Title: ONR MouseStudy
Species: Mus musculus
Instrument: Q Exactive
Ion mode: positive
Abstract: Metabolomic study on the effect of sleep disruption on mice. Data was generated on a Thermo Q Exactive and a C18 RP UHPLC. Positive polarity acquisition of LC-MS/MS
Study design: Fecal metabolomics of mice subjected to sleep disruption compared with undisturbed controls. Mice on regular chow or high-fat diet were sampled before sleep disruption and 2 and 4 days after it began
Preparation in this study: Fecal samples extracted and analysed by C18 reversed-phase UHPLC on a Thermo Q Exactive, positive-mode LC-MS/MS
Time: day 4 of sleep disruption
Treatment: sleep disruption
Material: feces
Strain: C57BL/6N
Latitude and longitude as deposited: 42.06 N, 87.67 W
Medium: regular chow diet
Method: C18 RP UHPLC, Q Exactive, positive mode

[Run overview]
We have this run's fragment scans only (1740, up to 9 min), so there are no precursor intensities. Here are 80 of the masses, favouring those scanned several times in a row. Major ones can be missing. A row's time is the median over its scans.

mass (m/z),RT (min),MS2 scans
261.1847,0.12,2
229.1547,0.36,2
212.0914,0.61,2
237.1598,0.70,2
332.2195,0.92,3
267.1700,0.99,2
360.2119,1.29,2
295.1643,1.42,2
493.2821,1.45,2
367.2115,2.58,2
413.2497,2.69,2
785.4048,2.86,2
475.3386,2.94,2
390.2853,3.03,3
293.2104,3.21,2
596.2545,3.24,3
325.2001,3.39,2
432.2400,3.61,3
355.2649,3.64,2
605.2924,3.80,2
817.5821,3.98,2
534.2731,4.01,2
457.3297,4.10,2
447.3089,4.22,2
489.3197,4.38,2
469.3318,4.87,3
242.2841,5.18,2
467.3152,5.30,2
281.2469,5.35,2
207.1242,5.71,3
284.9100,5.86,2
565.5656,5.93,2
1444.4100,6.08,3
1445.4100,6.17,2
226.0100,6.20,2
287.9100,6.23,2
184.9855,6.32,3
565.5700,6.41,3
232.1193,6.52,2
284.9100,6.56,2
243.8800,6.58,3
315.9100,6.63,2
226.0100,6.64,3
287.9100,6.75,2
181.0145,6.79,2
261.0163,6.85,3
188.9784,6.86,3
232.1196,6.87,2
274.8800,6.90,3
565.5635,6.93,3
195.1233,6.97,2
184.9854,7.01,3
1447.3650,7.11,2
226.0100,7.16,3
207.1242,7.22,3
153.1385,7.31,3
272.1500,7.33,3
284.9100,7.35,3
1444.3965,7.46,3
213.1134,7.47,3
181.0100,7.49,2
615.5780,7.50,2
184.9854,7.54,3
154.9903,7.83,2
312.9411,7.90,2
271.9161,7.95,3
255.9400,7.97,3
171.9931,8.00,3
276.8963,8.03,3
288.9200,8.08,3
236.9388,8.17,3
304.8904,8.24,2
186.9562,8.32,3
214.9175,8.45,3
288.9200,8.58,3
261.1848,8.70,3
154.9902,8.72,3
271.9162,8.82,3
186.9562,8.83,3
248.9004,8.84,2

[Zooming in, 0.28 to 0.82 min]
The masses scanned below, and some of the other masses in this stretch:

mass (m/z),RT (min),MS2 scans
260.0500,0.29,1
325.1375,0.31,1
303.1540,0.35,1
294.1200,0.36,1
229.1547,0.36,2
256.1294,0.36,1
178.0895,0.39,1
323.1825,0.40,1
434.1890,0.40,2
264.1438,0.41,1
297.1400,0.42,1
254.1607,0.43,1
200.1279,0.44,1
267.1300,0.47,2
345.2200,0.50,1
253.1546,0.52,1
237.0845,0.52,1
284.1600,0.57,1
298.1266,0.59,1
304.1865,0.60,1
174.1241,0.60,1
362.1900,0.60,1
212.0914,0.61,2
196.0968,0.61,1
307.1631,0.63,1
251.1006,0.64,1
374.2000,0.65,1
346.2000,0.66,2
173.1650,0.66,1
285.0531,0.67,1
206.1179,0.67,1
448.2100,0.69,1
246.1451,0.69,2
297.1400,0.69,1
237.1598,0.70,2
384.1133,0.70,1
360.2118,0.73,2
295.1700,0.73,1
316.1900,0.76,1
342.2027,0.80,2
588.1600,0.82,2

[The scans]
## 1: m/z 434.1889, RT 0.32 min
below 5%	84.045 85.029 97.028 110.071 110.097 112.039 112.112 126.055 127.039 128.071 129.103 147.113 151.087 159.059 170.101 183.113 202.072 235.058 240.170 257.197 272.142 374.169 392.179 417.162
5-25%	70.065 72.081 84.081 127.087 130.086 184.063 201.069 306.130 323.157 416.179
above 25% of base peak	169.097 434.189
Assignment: C17H32N5O4S2+; most likely C17H31N5O4S2 as [M+H]+. No structure assigned. This scan alone may not settle the call. Confidence 0.81.
Peak formulas, by exact mass: 70.065: C4H8N+; 72.081: C4H10N+; 84.045: C4H6NO+; 84.081: C5H10N+; 85.029: C4H5O2+; 97.028: C5H5O2+; 110.071: C5H8N3+; 110.097: C7H12N+; 112.039: C5H6NO2+; 112.112: C7H14N+; 126.055: C6H8NO2+; 127.039: C6H7O3+; 127.087: C6H11N2O+; 128.071: C6H10NO2+; 129.103: C6H13N2O+; 130.086: C6H12NO2+; 147.113: C6H15N2O2+; 151.087: C8H11N2O+; 159.059: C6H11N2OS+; 169.097: C8H13N2O2+; 183.113: C9H15N2O2+; 184.063: C5H14NO4S+; 240.170: C12H22N3O2+; 257.197: C12H25N4O2+; 272.142: C12H22N3O2S+; 306.130: C12H24N3O2S2+; 323.157: C12H27N4O2S2+; 374.169: C15H28N5O2S2+ (loss of C2H4O2); 392.179: C15H30N5O3S2+ (loss of C2H2O); 416.179: C17H30N5O3S2+ (loss of H2O); 417.162: C17H29N4O4S2+ (loss of NH3); 434.189: precursor

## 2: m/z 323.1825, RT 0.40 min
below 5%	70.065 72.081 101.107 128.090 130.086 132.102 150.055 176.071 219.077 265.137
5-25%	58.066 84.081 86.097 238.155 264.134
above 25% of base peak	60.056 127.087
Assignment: Best ion formula, uncertain: C14H23N6O3+. Confidence 0.58.
Peak formulas, by exact mass: 58.066: C3H8N+; 84.081: C5H10N+; 86.097: C5H12N+; 127.087: C6H11N2O+; 132.102: C6H14NO2+; 238.155: C12H20N3O2+ (loss of C2H3N3O); 264.134: C13H18N3O3+ (loss of CH5N3)

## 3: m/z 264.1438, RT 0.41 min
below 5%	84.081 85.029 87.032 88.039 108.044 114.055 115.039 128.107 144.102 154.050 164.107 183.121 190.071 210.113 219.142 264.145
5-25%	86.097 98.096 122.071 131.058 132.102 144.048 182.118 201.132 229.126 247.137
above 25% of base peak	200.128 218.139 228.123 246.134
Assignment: Level 3: related to the [M+H]+ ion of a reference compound, CC(C)CC(NC(C=O)C(O)C(O)C(O)CO)C(=O)O, with -CH2O (-30.0106 Da). Formula C11H21NO6, [M+H]+. The link is tentative.
Peak formulas, by exact mass: 85.029: C4H5O2+; 86.097: C5H12N+; 88.039: C3H6NO2+; 98.096: C6H12N+; 114.055: C5H8NO2+; 128.107: C7H14NO+; 132.102: C6H14NO2+; 144.102: C7H14NO2+; 164.107: C10H14NO+; 182.118: C10H16NO2+; 190.071: C7H12NO5+ (loss of C4H10O); 200.128: C10H18NO3+ (loss of CH2O2 + H2O); 210.113: C11H16NO3+ (loss of 3 H2O); 218.139: C10H20NO4+ (loss of CH2O2); 228.123: C11H18NO4+ (loss of 2 H2O); 246.134: C11H20NO5+ (loss of H2O); 264.145: precursor

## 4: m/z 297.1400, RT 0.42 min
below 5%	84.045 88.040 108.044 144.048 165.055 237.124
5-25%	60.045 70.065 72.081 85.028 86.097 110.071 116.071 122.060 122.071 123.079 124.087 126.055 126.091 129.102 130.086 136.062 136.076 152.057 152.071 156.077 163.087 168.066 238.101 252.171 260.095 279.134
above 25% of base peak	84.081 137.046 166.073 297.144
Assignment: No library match. Formula: undetermined. Fragments with one fitting formula: 152.071 C8H10NO2+, 136.062 C5H6N5+, 130.086 C6H12NO2+, 129.102 C6H13N2O+, 126.091 C7H12NO+, 126.055 C6H8NO2+, 122.060 C7H8NO+, 116.071 C5H10NO2+, 88.040 C3H6NO2+, 86.097 C5H12N+, 85.028 C4H5O2+, 84.081 C5H10N+, 84.045 C4H6NO+, 72.081 C4H10N+, 70.065 C4H8N+, 60.045 C2H6NO+. Possible markers: 136.062 (protonated adenine), 86.097 (leucine or isoleucine immonium), 84.081 (lysine or pipecolate immonium).

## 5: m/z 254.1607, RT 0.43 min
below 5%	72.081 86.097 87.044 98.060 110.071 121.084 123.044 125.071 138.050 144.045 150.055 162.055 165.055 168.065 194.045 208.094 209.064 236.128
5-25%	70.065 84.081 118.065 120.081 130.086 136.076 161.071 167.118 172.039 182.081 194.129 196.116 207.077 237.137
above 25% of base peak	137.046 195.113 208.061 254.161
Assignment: [M+H]+ of C11H19N5O2; a weak lead is Verpacamide A, NC(N)=NCCCC1NC(=O)C2CCCN2C1=O or something close to it. Confidence 0.50.
Possible structures for C11H19N5O2 [M+H]+ (probability): Verpacamide A, NC(N)=NCCCC1NC(=O)C2CCCN2C1=O, p=0.42; something else, p=0.58
Peak formulas, by exact mass: 70.065: C4H8N+; 84.081: C5H10N+; 118.065: C8H8N+; 120.081: C8H10N+; 130.086: C6H12NO2+; 136.076: C8H10NO+; 137.046: C5H5N4O+; 161.071: C9H9N2O+; 167.118: C9H15N2O+ (loss of C2H5N3O); 194.129: C10H16N3O+ (loss of CH4N2O); 195.113: C10H15N2O2+ (loss of CH5N3); 254.161: precursor

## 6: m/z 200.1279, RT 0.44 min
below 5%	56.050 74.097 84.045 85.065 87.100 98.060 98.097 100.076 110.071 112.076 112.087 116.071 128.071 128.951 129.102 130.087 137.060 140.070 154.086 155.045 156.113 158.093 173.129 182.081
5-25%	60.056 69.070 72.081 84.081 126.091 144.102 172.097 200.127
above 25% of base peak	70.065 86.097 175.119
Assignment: Ion formula C10H18NO3+; adduct and structure open. Confidence 0.98.
Peak formulas, by exact mass: 69.070: C5H9+; 70.065: C4H8N+; 72.081: C4H10N+; 74.097: C4H12N+; 84.081: C5H10N+; 86.097: C5H12N+; 116.071: C5H10NO2+ (loss of C5H8O); 126.091: C7H12NO+ (loss of C3H6O2); 128.071: C6H10NO2+ (loss of C4H8O); 144.102: C7H14NO2+ (loss of C3H4O); 154.086: C8H12NO2+ (loss of C2H6O); 172.097: C8H14NO3+ (loss of C2H4); 200.127: precursor

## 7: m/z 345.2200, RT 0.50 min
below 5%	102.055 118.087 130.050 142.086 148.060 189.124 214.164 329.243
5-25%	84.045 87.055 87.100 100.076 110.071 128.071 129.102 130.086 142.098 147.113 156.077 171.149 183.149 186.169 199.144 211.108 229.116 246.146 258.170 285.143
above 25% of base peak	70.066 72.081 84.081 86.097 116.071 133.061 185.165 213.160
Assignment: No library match. Formula candidates: C17H33N2O3S+ 0.36. Fragments with one fitting formula: 171.149 C9H19N2O+, 147.113 C6H15N2O2+, 130.086 C6H12NO2+, 129.102 C6H13N2O+, 116.071 C5H10NO2+, 100.076 C5H10NO+, 87.055 C3H7N2O+, 86.097 C5H12N+, 84.081 C5H10N+, 84.045 C4H6NO+, 72.081 C4H10N+, 70.066 C4H8N+. Possible markers: 86.097 (leucine or isoleucine immonium), 84.081 (lysine or pipecolate immonium), 70.066 (proline immonium).

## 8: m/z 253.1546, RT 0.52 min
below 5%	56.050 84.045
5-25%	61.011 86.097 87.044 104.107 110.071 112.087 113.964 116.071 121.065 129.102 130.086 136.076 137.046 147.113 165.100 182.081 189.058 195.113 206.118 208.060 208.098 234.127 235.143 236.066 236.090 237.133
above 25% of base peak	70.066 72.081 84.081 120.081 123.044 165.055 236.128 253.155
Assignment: C13H21N2O3+; most likely C13H20N2O3 as [M+H]+. No structure assigned. Confidence 0.96.
Possible structures for C13H20N2O3 [M+H]+ (probability): NCCCCNC(Cc1ccc(O)cc1)C(=O)O, p=0.27; N-(4-aminobutyl)-3-(3,4-dihydroxyphenyl)propanimidic acid, NCCCCNC(=O)CCc1ccc(O)c(O)c1, p=0.08; NCCCCNC(=O)C(O)Cc1ccc(O)cc1 (in silico), p=0.04; something else, p=0.61
Peak formulas, by exact mass: 56.050: C3H6N+; 70.066: C4H8N+; 72.081: C4H10N+; 84.045: C4H6NO+; 84.081: C5H10N+; 86.097: C5H12N+; 87.044: C4H7O2+; 104.107: C5H14NO+; 116.071: C5H10NO2+; 120.081: C8H10N+; 121.065: C8H9O+; 123.044: C7H7O2+; 129.102: C6H13N2O+; 130.086: C6H12NO2+; 136.076: C8H10NO+; 147.113: C6H15N2O2+; 165.055: C9H9O3+ (loss of C4H12N2); 182.081: C9H12NO3+ (loss of C4H9N); 195.113: C10H15N2O2+ (loss of C3H6O); 206.118: C12H16NO2+ (loss of CH5NO); 208.098: C11H14NO3+ (loss of C2H7N); 235.143: C13H19N2O2+ (loss of H2O); 236.128: C13H18NO3+ (loss of NH3); 253.155: precursor

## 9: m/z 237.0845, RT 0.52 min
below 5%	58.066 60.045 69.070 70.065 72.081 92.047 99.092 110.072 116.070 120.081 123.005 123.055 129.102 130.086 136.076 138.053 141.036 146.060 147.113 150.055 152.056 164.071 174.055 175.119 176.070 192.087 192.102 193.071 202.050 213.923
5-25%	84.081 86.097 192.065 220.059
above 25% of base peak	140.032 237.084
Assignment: C9H14N2NaO4+; most likely C9H14N2O4 as [M+Na]+. No structure assigned. Confidence 0.99. Class: Carboxylic acids and derivatives.
Possible structures for C9H14N2O4 [M+Na]+ (probability): NC(=O)CCC(=O)N1CCCC1C(=O)O (in silico), p=0.10; CC(NC=O)C(=O)N1CCCC1C(=O)O (in silico), p=0.04; 1-(2-acetamidoacetyl)pyrrolidine-2-carboxylic acid, CC(=O)NCC(=O)N1CCCC1C(=O)O, p=0.04; something else, p=0.82
Peak formulas, by exact mass: 58.066: C3H8N+; 60.045: C2H6NO+; 69.070: C5H9+; 70.065: C4H8N+; 72.081: C4H10N+; 84.081: C5H10N+; 86.097: C5H12N+; 92.047: C4H7NNa+; 123.055: C6H7N2O+; 129.102: C6H13N2O+; 130.086: C6H12NO2+; 136.076: C8H10NO+; 138.053: C5H9NNaO2+ (loss of C4H5NO2); 140.032: C4H7NNaO3+ (loss of C5H7NO); 146.060: C9H8NO+; 164.071: C9H10NO2+; 220.059: C9H11NNaO4+ (loss of NH3); 237.084: precursor

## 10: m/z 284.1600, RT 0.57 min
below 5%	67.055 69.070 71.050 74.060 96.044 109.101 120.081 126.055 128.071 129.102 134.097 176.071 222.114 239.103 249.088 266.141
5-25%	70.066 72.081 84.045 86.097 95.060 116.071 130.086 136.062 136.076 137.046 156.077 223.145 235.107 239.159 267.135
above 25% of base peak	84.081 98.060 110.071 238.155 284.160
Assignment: Ion formula C13H22N3O4+; adduct and structure open. Confidence 0.99.
Peak formulas, by exact mass: 67.055: C5H7+; 69.070: C5H9+; 70.066: C4H8N+; 71.050: C4H7O+; 72.081: C4H10N+; 74.060: C3H8NO+; 84.045: C4H6NO+; 84.081: C5H10N+; 86.097: C5H12N+; 95.060: C5H7N2+; 96.044: C5H6NO+; 98.060: C5H8NO+; 109.101: C8H13+; 110.071: C5H8N3+; 116.071: C5H10NO2+; 120.081: C8H10N+; 126.055: C6H8NO2+; 128.071: C6H10NO2+; 129.102: C6H13N2O+; 130.086: C6H12NO2+; 134.097: C9H12N+; 136.076: C8H10NO+; 156.077: C6H10N3O2+; 176.071: C10H10NO2+; 222.114: C12H16NO3+ (loss of CH6N2O); 223.145: C12H19N2O2+ (loss of CH3NO2); 235.107: C12H15N2O3+; 238.155: C12H20N3O2+ (loss of CH2O2); 239.103: C11H15N2O4+ (loss of C2H7N); 267.135: C13H19N2O4+ (loss of NH3); 284.160: precursor

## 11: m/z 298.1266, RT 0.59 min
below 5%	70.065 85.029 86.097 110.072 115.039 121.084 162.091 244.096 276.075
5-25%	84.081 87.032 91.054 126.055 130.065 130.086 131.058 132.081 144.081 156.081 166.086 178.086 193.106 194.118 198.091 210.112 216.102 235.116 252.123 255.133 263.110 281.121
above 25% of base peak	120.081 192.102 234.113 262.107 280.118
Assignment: C14H20NO6+; most likely C14H19NO6 as [M+H]+. No structure assigned. Confidence 0.90.
Possible structures for C14H19NO6 [M+H]+ (probability): O=C(O)C(Cc1ccccc1)NCC(=O)C(O)C(O)CO, p=0.22; O=C(O)C(Cc1ccccc1)NCC1(O)OCC(O)C1O, p=0.18; O=CC(NC(Cc1ccccc1)C(=O)O)C(O)C(O)CO (in silico), p=0.03; something else, p=0.57
Peak formulas, by exact mass: 70.065: C4H8N+; 84.081: C5H10N+; 85.029: C4H5O2+; 86.097: C5H12N+; 91.054: C7H7+; 120.081: C8H10N+; 126.055: C6H8NO2+; 130.065: C9H8N+; 130.086: C6H12NO2+; 132.081: C9H10N+; 144.081: C10H10N+; 156.081: C11H10N+; 162.091: C10H12NO+; 166.086: C9H12NO2+; 178.086: C10H12NO2+; 192.102: C11H14NO2+; 194.118: C11H16NO2+; 198.091: C13H12NO+; 210.112: C11H16NO3+ (loss of C3H4O3); 216.102: C13H14NO2+; 234.113: C13H16NO3+ (loss of CH2O2 + H2O); 244.096: C14H14NO3+ (loss of 3 H2O); 252.123: C13H18NO4+ (loss of CH2O2); 262.107: C14H16NO4+ (loss of 2 H2O); 280.118: C14H18NO5+ (loss of H2O)

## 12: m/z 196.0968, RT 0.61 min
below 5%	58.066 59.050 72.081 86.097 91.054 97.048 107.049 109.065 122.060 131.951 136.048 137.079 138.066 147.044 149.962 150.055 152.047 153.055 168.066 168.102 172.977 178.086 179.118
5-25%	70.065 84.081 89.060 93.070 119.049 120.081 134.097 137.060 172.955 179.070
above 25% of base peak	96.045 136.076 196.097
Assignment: Ion formula C10H14NO3+; adduct and structure open. Confidence 1.00.
Peak formulas, by exact mass: 58.066: C3H8N+; 59.050: C3H7O+; 70.065: C4H8N+; 72.081: C4H10N+; 84.081: C5H10N+; 89.060: C4H9O2+; 91.054: C7H7+; 93.070: C7H9+; 96.045: C5H6NO+; 107.049: C7H7O+ (loss of C3H7NO2); 109.065: C7H9O+ (loss of C3H5NO2); 119.049: C8H7O+ (loss of C2H7NO2); 120.081: C8H10N+ (loss of C2H4O3); 122.060: C7H8NO+ (loss of C3H6O2); 134.097: C9H12N+ (loss of CH2O3); 136.076: C8H10NO+ (loss of C2H4O2); 137.060: C8H9O2+ (loss of C2H5NO); 147.044: C9H7O2+; 150.055: C8H8NO2+ (loss of C2H6O); 153.055: C8H9O3+ (loss of C2H5N); 168.066: C8H10NO3+ (loss of C2H4); 168.102: C9H14NO2+ (loss of CO); 178.086: C10H12NO2+ (loss of H2O); 179.070: C10H11O3+ (loss of NH3); 196.097: precursor

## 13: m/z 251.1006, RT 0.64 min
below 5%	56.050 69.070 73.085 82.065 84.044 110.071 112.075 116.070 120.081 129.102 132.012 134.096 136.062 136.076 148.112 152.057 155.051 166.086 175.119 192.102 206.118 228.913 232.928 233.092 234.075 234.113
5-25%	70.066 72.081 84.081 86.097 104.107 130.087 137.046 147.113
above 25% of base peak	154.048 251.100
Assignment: Ion formula C10H16N2NaO4+; adduct and structure open. Confidence 0.92.
Peak formulas, by exact mass: 56.050: C3H6N+; 69.070: C5H9+; 70.066: C4H8N+; 72.081: C4H10N+; 84.081: C5H10N+; 86.097: C5H12N+; 104.107: C5H14NO+; 116.070: C5H10NO2+; 120.081: C8H10N+; 129.102: C6H13N2O+; 130.087: C6H12NO2+; 147.113: C6H15N2O2+; 154.048: C5H9NNaO3+ (loss of C5H7NO); 251.100: precursor

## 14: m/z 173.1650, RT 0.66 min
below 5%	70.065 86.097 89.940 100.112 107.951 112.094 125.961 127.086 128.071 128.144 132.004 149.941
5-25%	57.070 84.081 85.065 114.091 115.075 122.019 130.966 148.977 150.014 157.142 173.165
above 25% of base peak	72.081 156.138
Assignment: C9H21N2O+; most likely C9H20N2O as [M+H]+. No structure assigned. Confidence 0.95.
Peak formulas, by exact mass: 57.070: C4H9+; 72.081: C4H10N+; 84.081: C5H10N+ (loss of C4H11NO); 85.065: C5H9O+ (loss of C4H12N2); 114.091: C6H12NO+ (loss of C3H9N); 156.138: C9H18NO+ (loss of NH3); 173.165: precursor

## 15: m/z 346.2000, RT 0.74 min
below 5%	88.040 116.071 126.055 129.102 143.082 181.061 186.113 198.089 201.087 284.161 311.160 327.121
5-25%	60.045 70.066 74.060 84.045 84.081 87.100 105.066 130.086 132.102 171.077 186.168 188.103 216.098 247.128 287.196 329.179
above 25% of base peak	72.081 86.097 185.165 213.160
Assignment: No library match. Formula: undetermined. Fragments with one fitting formula: 132.102 C6H14NO2+, 130.086 C6H12NO2+, 105.066 C3H9N2O2+, 86.097 C5H12N+, 84.081 C5H10N+, 84.045 C4H6NO+, 74.060 C3H8NO+, 72.081 C4H10N+, 70.066 C4H8N+, 60.045 C2H6NO+. Possible markers: 86.097 (leucine or isoleucine immonium), 84.081 (lysine or pipecolate immonium).

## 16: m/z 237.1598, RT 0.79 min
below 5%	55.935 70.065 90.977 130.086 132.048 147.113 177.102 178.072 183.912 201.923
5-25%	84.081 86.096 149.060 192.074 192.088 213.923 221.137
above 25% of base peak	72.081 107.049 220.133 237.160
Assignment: Tentatively N-(4-aminobutyl)-3-(4-hydroxyphenyl)propanimidic acid, NCCCCNC(=O)CCc1ccc(O)cc1 (C13H20N2O2, [M+H]+). Confidence 0.60.
Possible structures for C13H20N2O2 [M+H]+ (probability): N-(4-aminobutyl)-3-(4-hydroxyphenyl)propanimidic acid, NCCCCNC(=O)CCc1ccc(O)cc1, p=0.60; N-(4-aminobutyl)-3-(2-hydroxyphenyl)propanamide, NCCCCNC(=O)CCc1ccccc1O, p=0.05; something else, p=0.35
Peak formulas, by exact mass: 72.081: C4H10N+; 84.081: C5H10N+; 86.096: C5H12N+; 107.049: C7H7O+; 149.060: C9H9O2+ (loss of C4H12N2); 220.133: C13H18NO2+ (loss of NH3); 237.160: precursor

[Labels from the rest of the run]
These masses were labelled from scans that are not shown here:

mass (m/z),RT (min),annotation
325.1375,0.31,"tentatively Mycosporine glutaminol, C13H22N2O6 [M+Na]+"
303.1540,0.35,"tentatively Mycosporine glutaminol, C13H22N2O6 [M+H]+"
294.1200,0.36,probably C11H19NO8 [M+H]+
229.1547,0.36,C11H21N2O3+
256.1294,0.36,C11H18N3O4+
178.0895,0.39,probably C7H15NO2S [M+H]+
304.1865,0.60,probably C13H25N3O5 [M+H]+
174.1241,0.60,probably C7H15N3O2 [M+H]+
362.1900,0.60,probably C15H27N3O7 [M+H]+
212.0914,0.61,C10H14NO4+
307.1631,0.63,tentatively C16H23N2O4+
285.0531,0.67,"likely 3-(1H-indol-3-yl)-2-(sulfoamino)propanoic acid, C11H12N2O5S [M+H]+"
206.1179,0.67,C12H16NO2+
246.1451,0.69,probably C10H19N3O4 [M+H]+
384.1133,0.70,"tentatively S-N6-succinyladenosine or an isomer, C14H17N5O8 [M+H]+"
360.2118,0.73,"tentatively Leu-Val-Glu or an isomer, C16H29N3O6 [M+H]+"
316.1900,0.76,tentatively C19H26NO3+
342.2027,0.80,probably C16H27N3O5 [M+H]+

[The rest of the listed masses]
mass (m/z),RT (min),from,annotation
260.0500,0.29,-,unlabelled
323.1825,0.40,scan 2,tentatively C14H23N6O3+
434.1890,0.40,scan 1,probably C17H31N5O4S2 [M+H]+
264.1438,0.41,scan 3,probably C11H21NO6 [M+H]+
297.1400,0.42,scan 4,unlabelled
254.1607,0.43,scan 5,"tentatively Verpacamide A or an isomer, C11H19N5O2 [M+H]+"
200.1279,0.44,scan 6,C10H18NO3+
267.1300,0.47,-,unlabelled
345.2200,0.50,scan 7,unlabelled
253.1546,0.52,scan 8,probably C13H20N2O3 [M+H]+
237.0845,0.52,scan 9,probably C9H14N2O4 [M+Na]+
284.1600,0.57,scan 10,C13H22N3O4+
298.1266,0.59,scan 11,probably C14H19NO6 [M+H]+
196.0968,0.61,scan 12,C10H14NO3+
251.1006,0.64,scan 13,C10H16N2NaO4+
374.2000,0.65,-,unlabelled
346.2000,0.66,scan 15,unlabelled
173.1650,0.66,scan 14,probably C9H20N2O [M+H]+
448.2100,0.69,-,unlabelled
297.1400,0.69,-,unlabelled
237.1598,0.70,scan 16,"tentatively N-(4-aminobutyl)-3-(4-hydroxyphenyl)propanimidic acid, C13H20N2O2 [M+H]+"
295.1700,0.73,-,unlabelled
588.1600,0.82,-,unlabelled